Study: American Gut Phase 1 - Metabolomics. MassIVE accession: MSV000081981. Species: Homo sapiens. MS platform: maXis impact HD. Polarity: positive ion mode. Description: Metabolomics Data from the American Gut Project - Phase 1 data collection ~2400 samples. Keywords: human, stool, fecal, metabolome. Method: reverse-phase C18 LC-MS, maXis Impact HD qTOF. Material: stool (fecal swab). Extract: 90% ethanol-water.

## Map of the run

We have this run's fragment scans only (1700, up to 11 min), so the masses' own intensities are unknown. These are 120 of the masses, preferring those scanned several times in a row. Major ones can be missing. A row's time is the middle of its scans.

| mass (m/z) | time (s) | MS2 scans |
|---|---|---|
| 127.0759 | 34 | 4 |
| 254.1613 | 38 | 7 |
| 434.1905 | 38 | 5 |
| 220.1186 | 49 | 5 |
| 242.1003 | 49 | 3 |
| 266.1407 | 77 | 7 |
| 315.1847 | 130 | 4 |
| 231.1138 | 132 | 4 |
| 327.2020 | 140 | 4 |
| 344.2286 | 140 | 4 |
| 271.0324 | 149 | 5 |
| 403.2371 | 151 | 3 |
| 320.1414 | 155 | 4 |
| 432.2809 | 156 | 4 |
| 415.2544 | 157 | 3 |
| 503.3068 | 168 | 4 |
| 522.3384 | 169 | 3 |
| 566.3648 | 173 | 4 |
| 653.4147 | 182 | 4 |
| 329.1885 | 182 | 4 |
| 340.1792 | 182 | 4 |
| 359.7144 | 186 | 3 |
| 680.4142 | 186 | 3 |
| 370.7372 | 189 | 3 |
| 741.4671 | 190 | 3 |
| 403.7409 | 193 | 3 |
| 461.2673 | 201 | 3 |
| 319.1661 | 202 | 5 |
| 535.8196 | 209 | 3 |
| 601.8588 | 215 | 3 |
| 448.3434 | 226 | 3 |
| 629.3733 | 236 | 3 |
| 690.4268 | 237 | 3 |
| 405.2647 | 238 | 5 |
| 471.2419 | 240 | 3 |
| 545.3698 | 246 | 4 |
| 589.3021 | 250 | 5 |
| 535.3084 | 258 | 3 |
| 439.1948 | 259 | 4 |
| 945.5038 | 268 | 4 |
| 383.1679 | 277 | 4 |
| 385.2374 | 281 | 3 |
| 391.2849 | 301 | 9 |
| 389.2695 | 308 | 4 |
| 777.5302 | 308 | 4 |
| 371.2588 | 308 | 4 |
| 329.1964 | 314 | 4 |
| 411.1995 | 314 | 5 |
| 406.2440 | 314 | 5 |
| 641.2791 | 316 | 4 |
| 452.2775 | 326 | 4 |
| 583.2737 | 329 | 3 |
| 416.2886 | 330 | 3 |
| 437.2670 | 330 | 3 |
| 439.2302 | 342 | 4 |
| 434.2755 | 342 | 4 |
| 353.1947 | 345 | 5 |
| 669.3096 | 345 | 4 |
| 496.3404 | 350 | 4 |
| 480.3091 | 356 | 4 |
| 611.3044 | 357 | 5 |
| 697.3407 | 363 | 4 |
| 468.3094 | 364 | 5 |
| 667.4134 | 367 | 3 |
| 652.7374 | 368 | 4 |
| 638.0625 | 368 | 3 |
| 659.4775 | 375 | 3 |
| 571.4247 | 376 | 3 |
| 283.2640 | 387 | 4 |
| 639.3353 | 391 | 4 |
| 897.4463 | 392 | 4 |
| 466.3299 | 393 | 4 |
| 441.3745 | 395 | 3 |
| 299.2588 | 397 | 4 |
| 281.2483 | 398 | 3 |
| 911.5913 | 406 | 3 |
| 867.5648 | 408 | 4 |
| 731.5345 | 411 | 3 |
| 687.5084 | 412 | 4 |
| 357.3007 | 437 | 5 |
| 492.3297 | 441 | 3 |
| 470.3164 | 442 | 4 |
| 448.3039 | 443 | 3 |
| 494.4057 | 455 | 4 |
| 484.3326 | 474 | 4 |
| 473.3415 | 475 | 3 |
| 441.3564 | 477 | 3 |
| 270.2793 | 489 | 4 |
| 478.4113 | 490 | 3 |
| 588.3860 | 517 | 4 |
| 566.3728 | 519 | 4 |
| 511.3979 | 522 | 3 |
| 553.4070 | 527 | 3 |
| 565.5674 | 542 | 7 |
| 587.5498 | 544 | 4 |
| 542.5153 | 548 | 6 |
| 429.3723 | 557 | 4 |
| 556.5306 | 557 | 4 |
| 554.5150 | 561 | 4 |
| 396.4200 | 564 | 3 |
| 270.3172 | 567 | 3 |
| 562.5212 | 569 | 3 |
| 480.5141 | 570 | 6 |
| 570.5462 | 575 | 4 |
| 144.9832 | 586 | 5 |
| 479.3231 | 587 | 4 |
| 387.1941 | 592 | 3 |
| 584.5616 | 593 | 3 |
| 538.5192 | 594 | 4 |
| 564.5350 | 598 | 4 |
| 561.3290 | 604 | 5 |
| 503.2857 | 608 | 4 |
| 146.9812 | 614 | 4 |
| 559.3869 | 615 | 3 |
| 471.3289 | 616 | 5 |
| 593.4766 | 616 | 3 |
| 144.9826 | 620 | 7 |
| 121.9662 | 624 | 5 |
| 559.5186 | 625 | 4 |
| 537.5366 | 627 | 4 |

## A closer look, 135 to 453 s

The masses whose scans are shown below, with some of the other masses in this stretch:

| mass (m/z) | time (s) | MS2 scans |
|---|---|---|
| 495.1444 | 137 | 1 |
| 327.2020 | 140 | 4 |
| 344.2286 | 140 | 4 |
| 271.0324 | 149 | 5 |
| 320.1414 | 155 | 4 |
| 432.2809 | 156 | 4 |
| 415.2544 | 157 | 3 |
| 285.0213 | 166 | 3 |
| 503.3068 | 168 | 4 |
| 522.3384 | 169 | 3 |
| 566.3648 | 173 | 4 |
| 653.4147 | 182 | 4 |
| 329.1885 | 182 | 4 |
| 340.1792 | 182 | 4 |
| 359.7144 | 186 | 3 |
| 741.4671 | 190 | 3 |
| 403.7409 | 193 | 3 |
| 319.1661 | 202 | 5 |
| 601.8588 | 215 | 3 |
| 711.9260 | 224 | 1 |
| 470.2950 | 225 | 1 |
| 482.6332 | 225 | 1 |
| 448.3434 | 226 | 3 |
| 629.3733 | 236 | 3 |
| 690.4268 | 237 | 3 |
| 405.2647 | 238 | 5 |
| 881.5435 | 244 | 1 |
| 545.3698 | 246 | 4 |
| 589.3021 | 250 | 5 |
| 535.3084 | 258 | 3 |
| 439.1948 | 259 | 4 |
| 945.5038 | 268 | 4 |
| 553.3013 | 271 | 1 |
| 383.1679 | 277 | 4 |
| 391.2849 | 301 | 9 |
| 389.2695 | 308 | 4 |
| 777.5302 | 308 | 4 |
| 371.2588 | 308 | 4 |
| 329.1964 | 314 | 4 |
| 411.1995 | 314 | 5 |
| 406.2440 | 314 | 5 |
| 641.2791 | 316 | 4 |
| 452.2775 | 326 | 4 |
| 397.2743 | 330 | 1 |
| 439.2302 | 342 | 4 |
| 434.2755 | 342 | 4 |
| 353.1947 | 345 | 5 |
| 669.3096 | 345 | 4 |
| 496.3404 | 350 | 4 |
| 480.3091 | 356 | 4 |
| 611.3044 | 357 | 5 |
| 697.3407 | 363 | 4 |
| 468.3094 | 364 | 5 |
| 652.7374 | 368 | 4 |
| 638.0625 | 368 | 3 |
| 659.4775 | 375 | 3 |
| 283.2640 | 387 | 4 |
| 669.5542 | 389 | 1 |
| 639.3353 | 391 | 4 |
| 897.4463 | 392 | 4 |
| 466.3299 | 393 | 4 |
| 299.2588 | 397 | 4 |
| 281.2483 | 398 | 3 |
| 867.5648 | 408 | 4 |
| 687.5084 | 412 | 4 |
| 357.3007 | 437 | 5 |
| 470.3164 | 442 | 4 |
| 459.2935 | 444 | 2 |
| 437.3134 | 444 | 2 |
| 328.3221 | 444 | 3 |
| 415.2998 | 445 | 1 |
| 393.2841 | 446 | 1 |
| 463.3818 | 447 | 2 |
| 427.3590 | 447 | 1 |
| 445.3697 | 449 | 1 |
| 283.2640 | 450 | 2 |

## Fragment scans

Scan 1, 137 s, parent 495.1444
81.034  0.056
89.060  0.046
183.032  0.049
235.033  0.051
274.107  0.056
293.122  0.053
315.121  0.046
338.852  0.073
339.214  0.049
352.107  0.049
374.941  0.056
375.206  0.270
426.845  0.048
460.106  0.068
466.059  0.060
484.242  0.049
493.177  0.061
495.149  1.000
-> Fragments with one fitting formula: 89.060 C4H9O2+, 81.034 C5H5O+. Often a marker: 89.060 (polyethylene glycol unit); isomers are possible.

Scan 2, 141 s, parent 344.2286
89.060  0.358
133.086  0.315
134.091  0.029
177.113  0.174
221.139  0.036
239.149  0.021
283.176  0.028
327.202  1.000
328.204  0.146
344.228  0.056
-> Best structure, with high confidence: heptaethylene glycol, OCCOCCOCCOCCOCCOCCOCCO (C14H30O8, [M+NH4]+). Likely class: Organooxygen compounds.
Peak formulas, by exact mass: 344.228 = C14H34NO8+ precursor; 327.202 = C14H31O8+; 177.113 = C8H17O4+ (piece *CCOCCOCCOCCO); 133.086 = C6H13O3+ (piece *CCOCCOCCO); 89.060 = C4H9O2+ (piece *CCOCCO)
Chance of each structure for C14H30O8 [M+NH4]+: 97% heptaethylene glycol, OCCOCCOCCOCCOCCOCCOCCO; 3% not listed

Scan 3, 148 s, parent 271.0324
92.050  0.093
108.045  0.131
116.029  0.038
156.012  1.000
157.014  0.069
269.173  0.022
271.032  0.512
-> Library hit: sulfamethizole; C9H10N4O2S2; [M+H]+; Cc1nnc(NS(=O)(=O)c2ccc(N)cc2)s1. Compound class: Benzenoids > Benzene and substituted derivatives.
Peak formulas, by exact mass: 271.032 = C9H11N4O2S2+ precursor; 156.012 = C6H6NO2S+ (piece *S(=O)(=O)c1ccc(N)cc1); 116.029 = C3H6N3S+; 108.045 = C6H6NO+; 92.050 = C6H6N+ (piece *c1ccc(N)cc1)

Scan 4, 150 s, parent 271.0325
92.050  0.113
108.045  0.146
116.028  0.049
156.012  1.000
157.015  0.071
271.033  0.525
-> [M+H]+ of sulfamethizole (C9H10N4O2S2); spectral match. Cc1nnc(NS(=O)(=O)c2ccc(N)cc2)s1. (Benzenoids / Benzene and substituted derivatives).
Peak formulas, by exact mass: 271.033 = C9H11N4O2S2+ precursor; 156.012 = C6H6NO2S+ (piece *S(=O)(=O)c1ccc(N)cc1); 116.028 = C3H6N3S+; 108.045 = C6H6NO+; 92.050 = C6H6N+ (piece *c1ccc(N)cc1)

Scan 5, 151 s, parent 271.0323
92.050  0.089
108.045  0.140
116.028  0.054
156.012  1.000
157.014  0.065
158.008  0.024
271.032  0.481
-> Putatively sulfamethizole (C9H10N4O2S2, [M+H]+): Cc1nnc(NS(=O)(=O)c2ccc(N)cc2)s1. Belongs to Benzene and substituted derivatives.
Peak formulas, by exact mass: 271.032 = C9H11N4O2S2+ precursor; 156.012 = C6H6NO2S+ (piece *S(=O)(=O)c1ccc(N)cc1); 116.028 = C3H6N3S+; 108.045 = C6H6NO+; 92.050 = C6H6N+ (piece *c1ccc(N)cc1)

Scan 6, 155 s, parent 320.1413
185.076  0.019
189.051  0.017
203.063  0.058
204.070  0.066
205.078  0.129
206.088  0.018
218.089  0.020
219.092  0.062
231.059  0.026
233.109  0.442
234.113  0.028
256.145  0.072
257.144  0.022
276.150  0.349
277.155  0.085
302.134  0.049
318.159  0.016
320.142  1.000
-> Best structure, with high confidence: Norfloxacin, CCn1cc(C(=O)O)c(=O)c2cc(F)c(N3CCNCC3)cc21 (C16H18FN3O3, [M+H]+). Likely class: Quinolines and derivatives.
Peak formulas, by exact mass: 320.142 = C16H19FN3O3+ precursor; 256.145 = C15H18N3O+; 219.092 = C15H11N2+; 205.078 = C11H10FN2O+; 204.070 = C11H9FN2O+•; 203.063 = C11H8FN2O+
Chance of each structure for C16H18FN3O3 [M+H]+: 97% Norfloxacin, CCn1cc(C(=O)O)c(=O)c2cc(F)c(N3CCNCC3)cc21; 3% not listed

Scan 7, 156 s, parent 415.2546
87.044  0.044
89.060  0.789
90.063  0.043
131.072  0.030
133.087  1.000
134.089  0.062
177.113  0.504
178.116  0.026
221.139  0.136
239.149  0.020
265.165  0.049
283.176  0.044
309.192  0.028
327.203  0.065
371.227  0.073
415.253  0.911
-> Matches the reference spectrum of Nonaethylene glycol. Formula C18H38O10, ion [M+H]+, structure OCCOCCOCCOCCOCCOCCOCCOCCOCCO. Belongs to Organic oxygen compounds / Organooxygen compounds.
Peak formulas, by exact mass: 415.253 = C18H39O10+ precursor; 327.203 = C14H31O8+ (piece *OCCOCCOCCOCCOCCOCCOCCO); 309.192 = C14H29O7+ (piece *CCOCCOCCOCCOCCOCCOCCO); 283.176 = C12H27O7+ (piece *OCCOCCOCCOCCOCCOCCO); 265.165 = C12H25O6+ (piece *CCOCCOCCOCCOCCOCCO); 221.139 = C10H21O5+ (piece *CCOCCOCCOCCOCCO); 177.113 = C8H17O4+ (piece *CCOCCOCCOCCO); 133.087 = C6H13O3+ (piece *CCOCCOCCO); 131.072 = C6H11O3+; 89.060 = C4H9O2+ (piece *CCOCCO); 87.044 = C4H7O2+

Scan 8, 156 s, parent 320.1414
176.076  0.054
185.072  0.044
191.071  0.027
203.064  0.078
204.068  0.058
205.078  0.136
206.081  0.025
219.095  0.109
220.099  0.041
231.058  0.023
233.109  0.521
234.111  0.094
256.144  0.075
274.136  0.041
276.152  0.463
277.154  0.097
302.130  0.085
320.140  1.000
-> C16H18FN3O3, [M+H]+: Norfloxacin or an isomer (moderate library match). CCn1cc(C(=O)O)c(=O)c2cc(F)c(N3CCNCC3)cc21. (Quinolines and derivatives).
Peak formulas, by exact mass: 320.140 = C16H19FN3O3+ precursor; 302.130 = C16H17FN3O2+; 276.152 = C15H19FN3O+; 274.136 = C15H17FN3O+; 231.058 = C12H8FN2O2+; 219.095 = C12H12FN2O+; 205.078 = C11H10FN2O+; 191.071 = C11H11O3+

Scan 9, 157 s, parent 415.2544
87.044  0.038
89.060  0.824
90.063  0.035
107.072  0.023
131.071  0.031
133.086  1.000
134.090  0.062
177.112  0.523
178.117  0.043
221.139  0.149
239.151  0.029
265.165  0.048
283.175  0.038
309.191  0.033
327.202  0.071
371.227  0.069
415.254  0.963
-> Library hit: Nonaethylene glycol; C18H38O10; [M+H]+; OCCOCCOCCOCCOCCOCCOCCOCCOCCO. Belongs to Organic oxygen compounds / Organooxygen compounds.
Peak formulas, by exact mass: 415.254 = C18H39O10+ precursor; 327.202 = C14H31O8+ (piece *OCCOCCOCCOCCOCCOCCOCCO); 309.191 = C14H29O7+ (piece *CCOCCOCCOCCOCCOCCOCCO); 283.175 = C12H27O7+ (piece *OCCOCCOCCOCCOCCOCCO); 265.165 = C12H25O6+ (piece *CCOCCOCCOCCOCCOCCO); 221.139 = C10H21O5+ (piece *CCOCCOCCOCCOCCO); 177.112 = C8H17O4+ (piece *CCOCCOCCOCCO); 133.086 = C6H13O3+ (piece *CCOCCOCCO); 131.071 = C6H11O3+; 107.072 = C4H11O3+ (piece *OCCOCCO); 89.060 = C4H9O2+ (piece *CCOCCO); 87.044 = C4H7O2+

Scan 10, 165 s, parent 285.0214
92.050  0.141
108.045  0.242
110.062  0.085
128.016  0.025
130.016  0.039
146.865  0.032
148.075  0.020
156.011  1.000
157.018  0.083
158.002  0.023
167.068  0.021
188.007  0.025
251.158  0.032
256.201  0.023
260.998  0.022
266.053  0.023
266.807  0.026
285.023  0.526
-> C10H9ClN4O2S, seen as [M+H]+. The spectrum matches Sulfachloropyridazine, Nc1ccc(S(=O)(=O)Nc2ccc(Cl)nn2)cc1 (MSI level 2). Ambiguous: Sulfaclozine (Nc1ccc(S(=O)(=O)Nc2cncc(Cl)n2)cc1) fits too. Belongs to Benzene and substituted derivatives.
Peak formulas, by exact mass: 285.023 = C10H10ClN4O2S+ precursor; 156.011 = C6H6NO2S+; 108.045 = C6H6NO+; 92.050 = C6H6N+

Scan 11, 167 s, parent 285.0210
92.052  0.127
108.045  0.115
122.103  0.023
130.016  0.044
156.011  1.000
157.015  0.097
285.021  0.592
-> [M+H]+, C10H9ClN4O2S, Clc1ccc(NS(=O)(=O)c2ccc(N)cc2)nn1, Sulfachloropyridazine [level 2] The spectrum does not separate it from Sulfaclozine (Nc1ccc(S(=O)(=O)Nc2cncc(Cl)n2)cc1). Belongs to Benzenoids > Benzene and substituted derivatives.
Peak formulas, by exact mass: 285.021 = C10H10ClN4O2S+ precursor; 156.011 = C6H6NO2S+; 108.045 = C6H6NO+

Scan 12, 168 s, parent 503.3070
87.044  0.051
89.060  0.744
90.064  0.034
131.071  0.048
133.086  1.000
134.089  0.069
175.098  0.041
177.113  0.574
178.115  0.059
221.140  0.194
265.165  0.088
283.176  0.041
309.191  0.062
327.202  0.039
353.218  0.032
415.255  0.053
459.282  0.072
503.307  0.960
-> [M+H]+, C22H46O12, OCCOCCOCCOCCOCCOCCOCCOCCOCCOCCOCCO, undecaethylene glycol [level 2]. Belongs to Organic oxygen compounds > Organooxygen compounds.
Peak formulas, by exact mass: 503.307 = C22H47O12+ precursor; 459.282 = C20H43O11+; 327.202 = C14H31O8+ (piece *OCCOCCOCCOCCOCCOCCOCCO); 283.176 = C12H27O7+ (piece *OCCOCCOCCOCCOCCOCCO); 265.165 = C12H25O6+ (piece *CCOCCOCCOCCOCCOCCO); 221.140 = C10H21O5+ (piece *CCOCCOCCOCCOCCO); 177.113 = C8H17O4+ (piece *CCOCCOCCOCCO); 175.098 = C8H15O4+; 133.086 = C6H13O3+ (piece *CCOCCOCCO); 131.071 = C6H11O3+; 89.060 = C4H9O2+ (piece *CCOCCO); 87.044 = C4H7O2+

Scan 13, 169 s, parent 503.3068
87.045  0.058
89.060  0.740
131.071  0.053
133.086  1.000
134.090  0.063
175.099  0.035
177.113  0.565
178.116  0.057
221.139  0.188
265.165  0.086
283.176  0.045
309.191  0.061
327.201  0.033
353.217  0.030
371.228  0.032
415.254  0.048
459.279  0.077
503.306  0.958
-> undecaethylene glycol, C22H46O12, [M+H]+, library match (level 2). SMILES OCCOCCOCCOCCOCCOCCOCCOCCOCCOCCOCCO. (Organic oxygen compounds / Organooxygen compounds).
Peak formulas, by exact mass: 503.306 = C22H47O12+ precursor; 327.201 = C14H31O8+ (piece *OCCOCCOCCOCCOCCOCCOCCO); 283.176 = C12H27O7+ (piece *OCCOCCOCCOCCOCCOCCO); 265.165 = C12H25O6+ (piece *CCOCCOCCOCCOCCOCCO); 221.139 = C10H21O5+ (piece *CCOCCOCCOCCOCCO); 177.113 = C8H17O4+ (piece *CCOCCOCCOCCO); 133.086 = C6H13O3+ (piece *CCOCCOCCO); 131.071 = C6H11O3+; 89.060 = C4H9O2+ (piece *CCOCCO); 87.045 = C4H7O2+

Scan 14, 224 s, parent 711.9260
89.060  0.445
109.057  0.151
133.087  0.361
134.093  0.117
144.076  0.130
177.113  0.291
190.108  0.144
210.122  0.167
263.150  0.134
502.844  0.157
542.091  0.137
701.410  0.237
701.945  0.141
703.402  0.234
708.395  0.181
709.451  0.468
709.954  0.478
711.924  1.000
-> Fragments with one fitting formula: 133.087 C6H13O3+, 89.060 C4H9O2+. Often a marker: 133.087 (polyethylene glycol unit), 89.060 (polyethylene glycol unit); isomers are possible.

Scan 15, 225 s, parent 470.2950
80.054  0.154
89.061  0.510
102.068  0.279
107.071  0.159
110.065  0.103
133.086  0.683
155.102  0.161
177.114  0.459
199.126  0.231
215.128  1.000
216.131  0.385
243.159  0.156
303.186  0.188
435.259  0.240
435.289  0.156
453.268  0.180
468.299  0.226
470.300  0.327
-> Tentative composition C21H44NO10+. A better scan would help confirm this.

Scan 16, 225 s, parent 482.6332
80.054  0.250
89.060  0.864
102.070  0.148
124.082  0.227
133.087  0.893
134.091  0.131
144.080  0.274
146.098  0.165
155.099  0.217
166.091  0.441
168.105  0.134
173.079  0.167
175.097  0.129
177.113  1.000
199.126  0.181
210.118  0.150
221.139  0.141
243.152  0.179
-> Fragments with one fitting formula: 133.087 C6H13O3+, 89.060 C4H9O2+. Often a marker: 133.087 (polyethylene glycol unit), 89.060 (polyethylene glycol unit); isomers are possible.

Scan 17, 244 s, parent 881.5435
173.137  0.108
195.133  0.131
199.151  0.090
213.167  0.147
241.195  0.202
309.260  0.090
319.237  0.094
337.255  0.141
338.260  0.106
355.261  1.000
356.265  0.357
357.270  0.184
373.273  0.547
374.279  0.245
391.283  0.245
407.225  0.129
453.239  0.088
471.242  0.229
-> Tentative composition C49H78NaO12+. Another ion of the same compound would help confirm this.
Peak formulas, by exact mass: 407.225 = C26H31O4+; 391.283 = C22H40NaO4+; 373.273 = C22H38NaO3+; 355.261 = C22H36NaO2+; 338.260 = C22H35NaO+•; 337.255 = C24H33O+; 309.260 = C23H33+; 241.195 = C18H25+

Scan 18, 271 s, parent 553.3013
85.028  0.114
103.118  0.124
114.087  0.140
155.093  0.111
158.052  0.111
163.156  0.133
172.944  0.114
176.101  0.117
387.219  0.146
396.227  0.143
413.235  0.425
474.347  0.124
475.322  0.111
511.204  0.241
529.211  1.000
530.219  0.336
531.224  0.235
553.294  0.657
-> Fragments with one fitting formula: 163.156 C6H19N4O+, 155.093 C6H11N4O+.

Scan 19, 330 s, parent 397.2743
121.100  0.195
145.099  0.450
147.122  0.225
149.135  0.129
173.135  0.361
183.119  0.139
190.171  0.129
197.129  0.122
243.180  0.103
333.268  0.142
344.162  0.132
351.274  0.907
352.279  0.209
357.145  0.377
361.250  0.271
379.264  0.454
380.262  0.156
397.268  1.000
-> Mass differences fit H2O to 379.264.

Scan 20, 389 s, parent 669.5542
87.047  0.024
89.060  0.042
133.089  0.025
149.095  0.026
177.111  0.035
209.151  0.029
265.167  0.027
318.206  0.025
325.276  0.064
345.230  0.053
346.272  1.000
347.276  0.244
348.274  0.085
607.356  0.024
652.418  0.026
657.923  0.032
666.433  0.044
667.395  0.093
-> Tentative composition C40H74N2NaO4+.
Peak formulas, by exact mass: 346.272 = C20H37NNaO2+; 325.276 = C20H37O3+

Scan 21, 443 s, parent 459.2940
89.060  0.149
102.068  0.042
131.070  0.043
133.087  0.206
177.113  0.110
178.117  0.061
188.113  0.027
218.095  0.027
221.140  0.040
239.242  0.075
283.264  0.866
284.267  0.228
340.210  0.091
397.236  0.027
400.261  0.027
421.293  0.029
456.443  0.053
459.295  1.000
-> Tentative composition C24H43O8+. A better scan would help confirm this.
Peak formulas, by exact mass: 459.295 = C24H43O8+ precursor; 283.264 = C18H35O2+; 221.140 = C10H21O5+; 177.113 = C8H17O4+; 133.087 = C6H13O3+; 131.070 = C6H11O3+; 89.060 = C4H9O2+

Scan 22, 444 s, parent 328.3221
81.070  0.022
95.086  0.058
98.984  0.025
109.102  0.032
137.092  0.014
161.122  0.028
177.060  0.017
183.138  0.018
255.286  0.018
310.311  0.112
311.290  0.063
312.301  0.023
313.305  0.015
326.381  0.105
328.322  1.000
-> Tentatively NAE 18:0, CCCCCCCCCCCCCCCCCC(=O)NCCO or a related isomer (C20H41NO2, [M+H]+).

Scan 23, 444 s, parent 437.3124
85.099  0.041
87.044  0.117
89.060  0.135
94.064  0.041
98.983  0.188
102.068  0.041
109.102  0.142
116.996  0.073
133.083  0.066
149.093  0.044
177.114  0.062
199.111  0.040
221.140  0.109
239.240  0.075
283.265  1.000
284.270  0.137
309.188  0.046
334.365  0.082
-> Tentative composition C22H45O8+. A better scan would help confirm this.
Peak formulas, by exact mass: 283.265 = C18H35O2+; 221.140 = C10H21O5+; 177.114 = C8H17O4+; 109.102 = C8H13+; 89.060 = C4H9O2+; 87.044 = C4H7O2+

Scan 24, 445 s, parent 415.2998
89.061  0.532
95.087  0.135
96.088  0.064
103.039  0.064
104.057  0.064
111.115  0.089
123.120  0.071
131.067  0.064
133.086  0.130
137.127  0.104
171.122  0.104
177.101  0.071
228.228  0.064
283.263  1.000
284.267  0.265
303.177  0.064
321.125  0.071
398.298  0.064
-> Fragments with one fitting formula: 103.039 C4H7O3+, 89.061 C4H9O2+. Often a marker: 89.061 (polyethylene glycol unit); isomers are possible.

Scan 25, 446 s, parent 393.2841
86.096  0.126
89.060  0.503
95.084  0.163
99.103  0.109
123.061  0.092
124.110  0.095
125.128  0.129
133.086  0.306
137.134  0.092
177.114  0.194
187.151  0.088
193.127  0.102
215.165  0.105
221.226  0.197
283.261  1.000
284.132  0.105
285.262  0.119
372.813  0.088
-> Fragments with one fitting formula: 133.086 C6H13O3+, 89.060 C4H9O2+. Often a marker: 133.086 (polyethylene glycol unit), 89.060 (polyethylene glycol unit); isomers are possible.

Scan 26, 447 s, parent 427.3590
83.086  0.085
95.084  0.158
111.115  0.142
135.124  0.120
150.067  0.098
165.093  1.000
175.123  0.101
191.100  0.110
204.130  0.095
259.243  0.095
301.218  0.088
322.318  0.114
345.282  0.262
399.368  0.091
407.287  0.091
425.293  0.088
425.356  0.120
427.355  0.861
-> Fragments with one fitting formula: 83.086 C6H11+.

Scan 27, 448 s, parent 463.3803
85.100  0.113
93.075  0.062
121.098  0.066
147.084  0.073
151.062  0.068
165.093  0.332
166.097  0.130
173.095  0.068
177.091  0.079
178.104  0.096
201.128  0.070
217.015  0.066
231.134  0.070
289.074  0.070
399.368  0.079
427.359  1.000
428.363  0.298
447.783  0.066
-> The ion is C29H51O4+. A better scan would help confirm this.
Peak formulas, by exact mass: 427.359 = C29H47O2+; 201.128 = C14H17O+; 177.091 = C11H13O2+; 165.093 = C10H13O2+

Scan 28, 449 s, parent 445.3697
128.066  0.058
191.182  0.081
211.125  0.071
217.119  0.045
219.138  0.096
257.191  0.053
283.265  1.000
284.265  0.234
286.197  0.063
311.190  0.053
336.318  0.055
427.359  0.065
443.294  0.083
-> The ion is C29H49O3+. A better scan would help confirm this.
Peak formulas, by exact mass: 427.359 = C29H47O2+; 283.265 = C18H35O2+; 257.191 = C18H25O+; 219.138 = C14H19O2+

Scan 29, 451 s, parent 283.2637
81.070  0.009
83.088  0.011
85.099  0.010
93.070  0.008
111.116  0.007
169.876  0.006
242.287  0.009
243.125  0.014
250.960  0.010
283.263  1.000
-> Tentative composition C18H35O2+.

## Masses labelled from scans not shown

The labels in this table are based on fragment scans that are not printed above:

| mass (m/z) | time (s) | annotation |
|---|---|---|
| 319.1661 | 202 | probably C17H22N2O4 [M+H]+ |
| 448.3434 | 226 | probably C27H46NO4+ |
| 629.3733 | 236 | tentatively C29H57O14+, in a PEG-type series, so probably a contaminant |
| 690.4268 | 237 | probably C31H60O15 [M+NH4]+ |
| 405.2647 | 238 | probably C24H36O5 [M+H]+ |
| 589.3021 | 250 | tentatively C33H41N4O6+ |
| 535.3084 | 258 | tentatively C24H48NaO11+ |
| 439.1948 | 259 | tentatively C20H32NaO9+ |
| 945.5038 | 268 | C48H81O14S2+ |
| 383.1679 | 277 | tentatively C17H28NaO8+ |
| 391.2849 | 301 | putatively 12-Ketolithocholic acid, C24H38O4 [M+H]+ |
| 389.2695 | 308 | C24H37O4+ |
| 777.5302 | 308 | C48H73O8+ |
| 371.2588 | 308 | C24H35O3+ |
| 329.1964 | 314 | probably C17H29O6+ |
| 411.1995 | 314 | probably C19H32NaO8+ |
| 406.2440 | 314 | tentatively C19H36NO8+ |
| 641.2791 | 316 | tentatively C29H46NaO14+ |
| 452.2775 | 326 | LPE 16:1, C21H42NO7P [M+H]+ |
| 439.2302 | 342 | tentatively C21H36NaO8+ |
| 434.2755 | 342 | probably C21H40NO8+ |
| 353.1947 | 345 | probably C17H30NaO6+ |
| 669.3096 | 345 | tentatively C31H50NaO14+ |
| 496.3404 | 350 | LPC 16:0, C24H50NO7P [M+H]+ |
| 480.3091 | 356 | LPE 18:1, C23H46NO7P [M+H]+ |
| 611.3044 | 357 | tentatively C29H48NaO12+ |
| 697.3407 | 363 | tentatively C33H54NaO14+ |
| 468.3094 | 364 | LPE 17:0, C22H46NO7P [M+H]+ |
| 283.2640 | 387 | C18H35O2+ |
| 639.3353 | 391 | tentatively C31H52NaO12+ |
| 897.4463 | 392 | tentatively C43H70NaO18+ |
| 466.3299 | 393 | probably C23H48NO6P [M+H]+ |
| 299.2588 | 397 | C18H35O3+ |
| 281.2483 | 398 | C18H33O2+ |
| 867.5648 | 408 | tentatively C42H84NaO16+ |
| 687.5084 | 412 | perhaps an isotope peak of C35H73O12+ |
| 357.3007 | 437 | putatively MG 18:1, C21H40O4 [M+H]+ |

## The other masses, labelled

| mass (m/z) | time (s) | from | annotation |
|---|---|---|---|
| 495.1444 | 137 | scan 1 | not assigned |
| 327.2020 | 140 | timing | probably [M+H]+ of the molecule that gives 344.2286 (heptaethylene glycol), usually a lab contaminant |
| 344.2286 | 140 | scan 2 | heptaethylene glycol, C14H30O8 [M+NH4]+, usually a lab contaminant |
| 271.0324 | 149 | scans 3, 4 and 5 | putatively sulfamethizole, C9H10N4O2S2 [M+H]+, often an added standard |
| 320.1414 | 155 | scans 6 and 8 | Norfloxacin, C16H18FN3O3 [M+H]+ |
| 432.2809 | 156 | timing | probably [M+NH4]+ of the molecule that gives 415.2544 (putatively Nonaethylene glycol), usually a lab contaminant |
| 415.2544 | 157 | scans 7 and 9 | putatively Nonaethylene glycol, C18H38O10 [M+H]+, usually a lab contaminant |
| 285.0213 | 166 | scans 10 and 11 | putatively Sulfachloropyridazine or an isomer, C10H9ClN4O2S [M+H]+, often an added standard |
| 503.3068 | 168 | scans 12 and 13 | putatively undecaethylene glycol, C22H46O12 [M+H]+, usually a lab contaminant |
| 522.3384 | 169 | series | likely an ethoxylated polymer, in a series 44.026 Da apart in neutral mass |
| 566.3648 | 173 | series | likely an ethoxylated polymer, in a series 44.026 Da apart in neutral mass |
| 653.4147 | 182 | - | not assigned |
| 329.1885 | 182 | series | likely an ethoxylated polymer, in a series 44.026 Da apart in neutral mass |
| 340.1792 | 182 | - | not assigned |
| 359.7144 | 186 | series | likely an ethoxylated polymer, in a series 44.026 Da apart in neutral mass |
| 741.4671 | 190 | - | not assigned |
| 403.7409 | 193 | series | likely an ethoxylated polymer, in a series 44.026 Da apart in neutral mass |
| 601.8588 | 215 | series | likely an ethoxylated polymer, in a series 44.026 Da apart in neutral mass |
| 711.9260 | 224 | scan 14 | not assigned |
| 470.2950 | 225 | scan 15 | tentatively C21H44NO10+ |
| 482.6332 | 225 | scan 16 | not assigned |
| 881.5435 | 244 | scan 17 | tentatively C49H78NaO12+ |
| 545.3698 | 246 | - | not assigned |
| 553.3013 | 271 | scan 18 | not assigned |
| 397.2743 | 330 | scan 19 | not assigned |
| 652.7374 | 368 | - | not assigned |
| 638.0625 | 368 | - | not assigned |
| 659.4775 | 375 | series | likely an ethoxylated polymer, in a series 44.026 Da apart in neutral mass |
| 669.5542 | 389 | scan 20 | tentatively C40H74N2NaO4+ |
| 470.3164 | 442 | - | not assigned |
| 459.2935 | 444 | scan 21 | tentatively C24H43O8+ |
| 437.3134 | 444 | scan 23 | tentatively C22H45O8+ |
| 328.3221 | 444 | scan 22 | tentatively NAE 18:0 or an isomer, C20H41NO2 [M+H]+ |
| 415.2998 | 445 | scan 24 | not assigned |
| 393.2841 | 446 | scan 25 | not assigned |
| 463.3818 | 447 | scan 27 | probably C29H51O4+ |
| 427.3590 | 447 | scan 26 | not assigned |
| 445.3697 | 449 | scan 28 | probably C29H49O3+ |
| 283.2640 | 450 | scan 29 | tentatively C18H35O2+ |

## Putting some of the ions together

- At 140 s, 2 masses probably come from one molecule, heptaethylene glycol (C14H30O8), usually a lab contaminant: 344.2286 [M+NH4]+ and 327.2020 [M+H]+.
- At 157 s, 2 masses probably come from one molecule, putatively Nonaethylene glycol (C18H38O10), usually a lab contaminant: 415.2544 [M+H]+ and 432.2809 [M+NH4]+.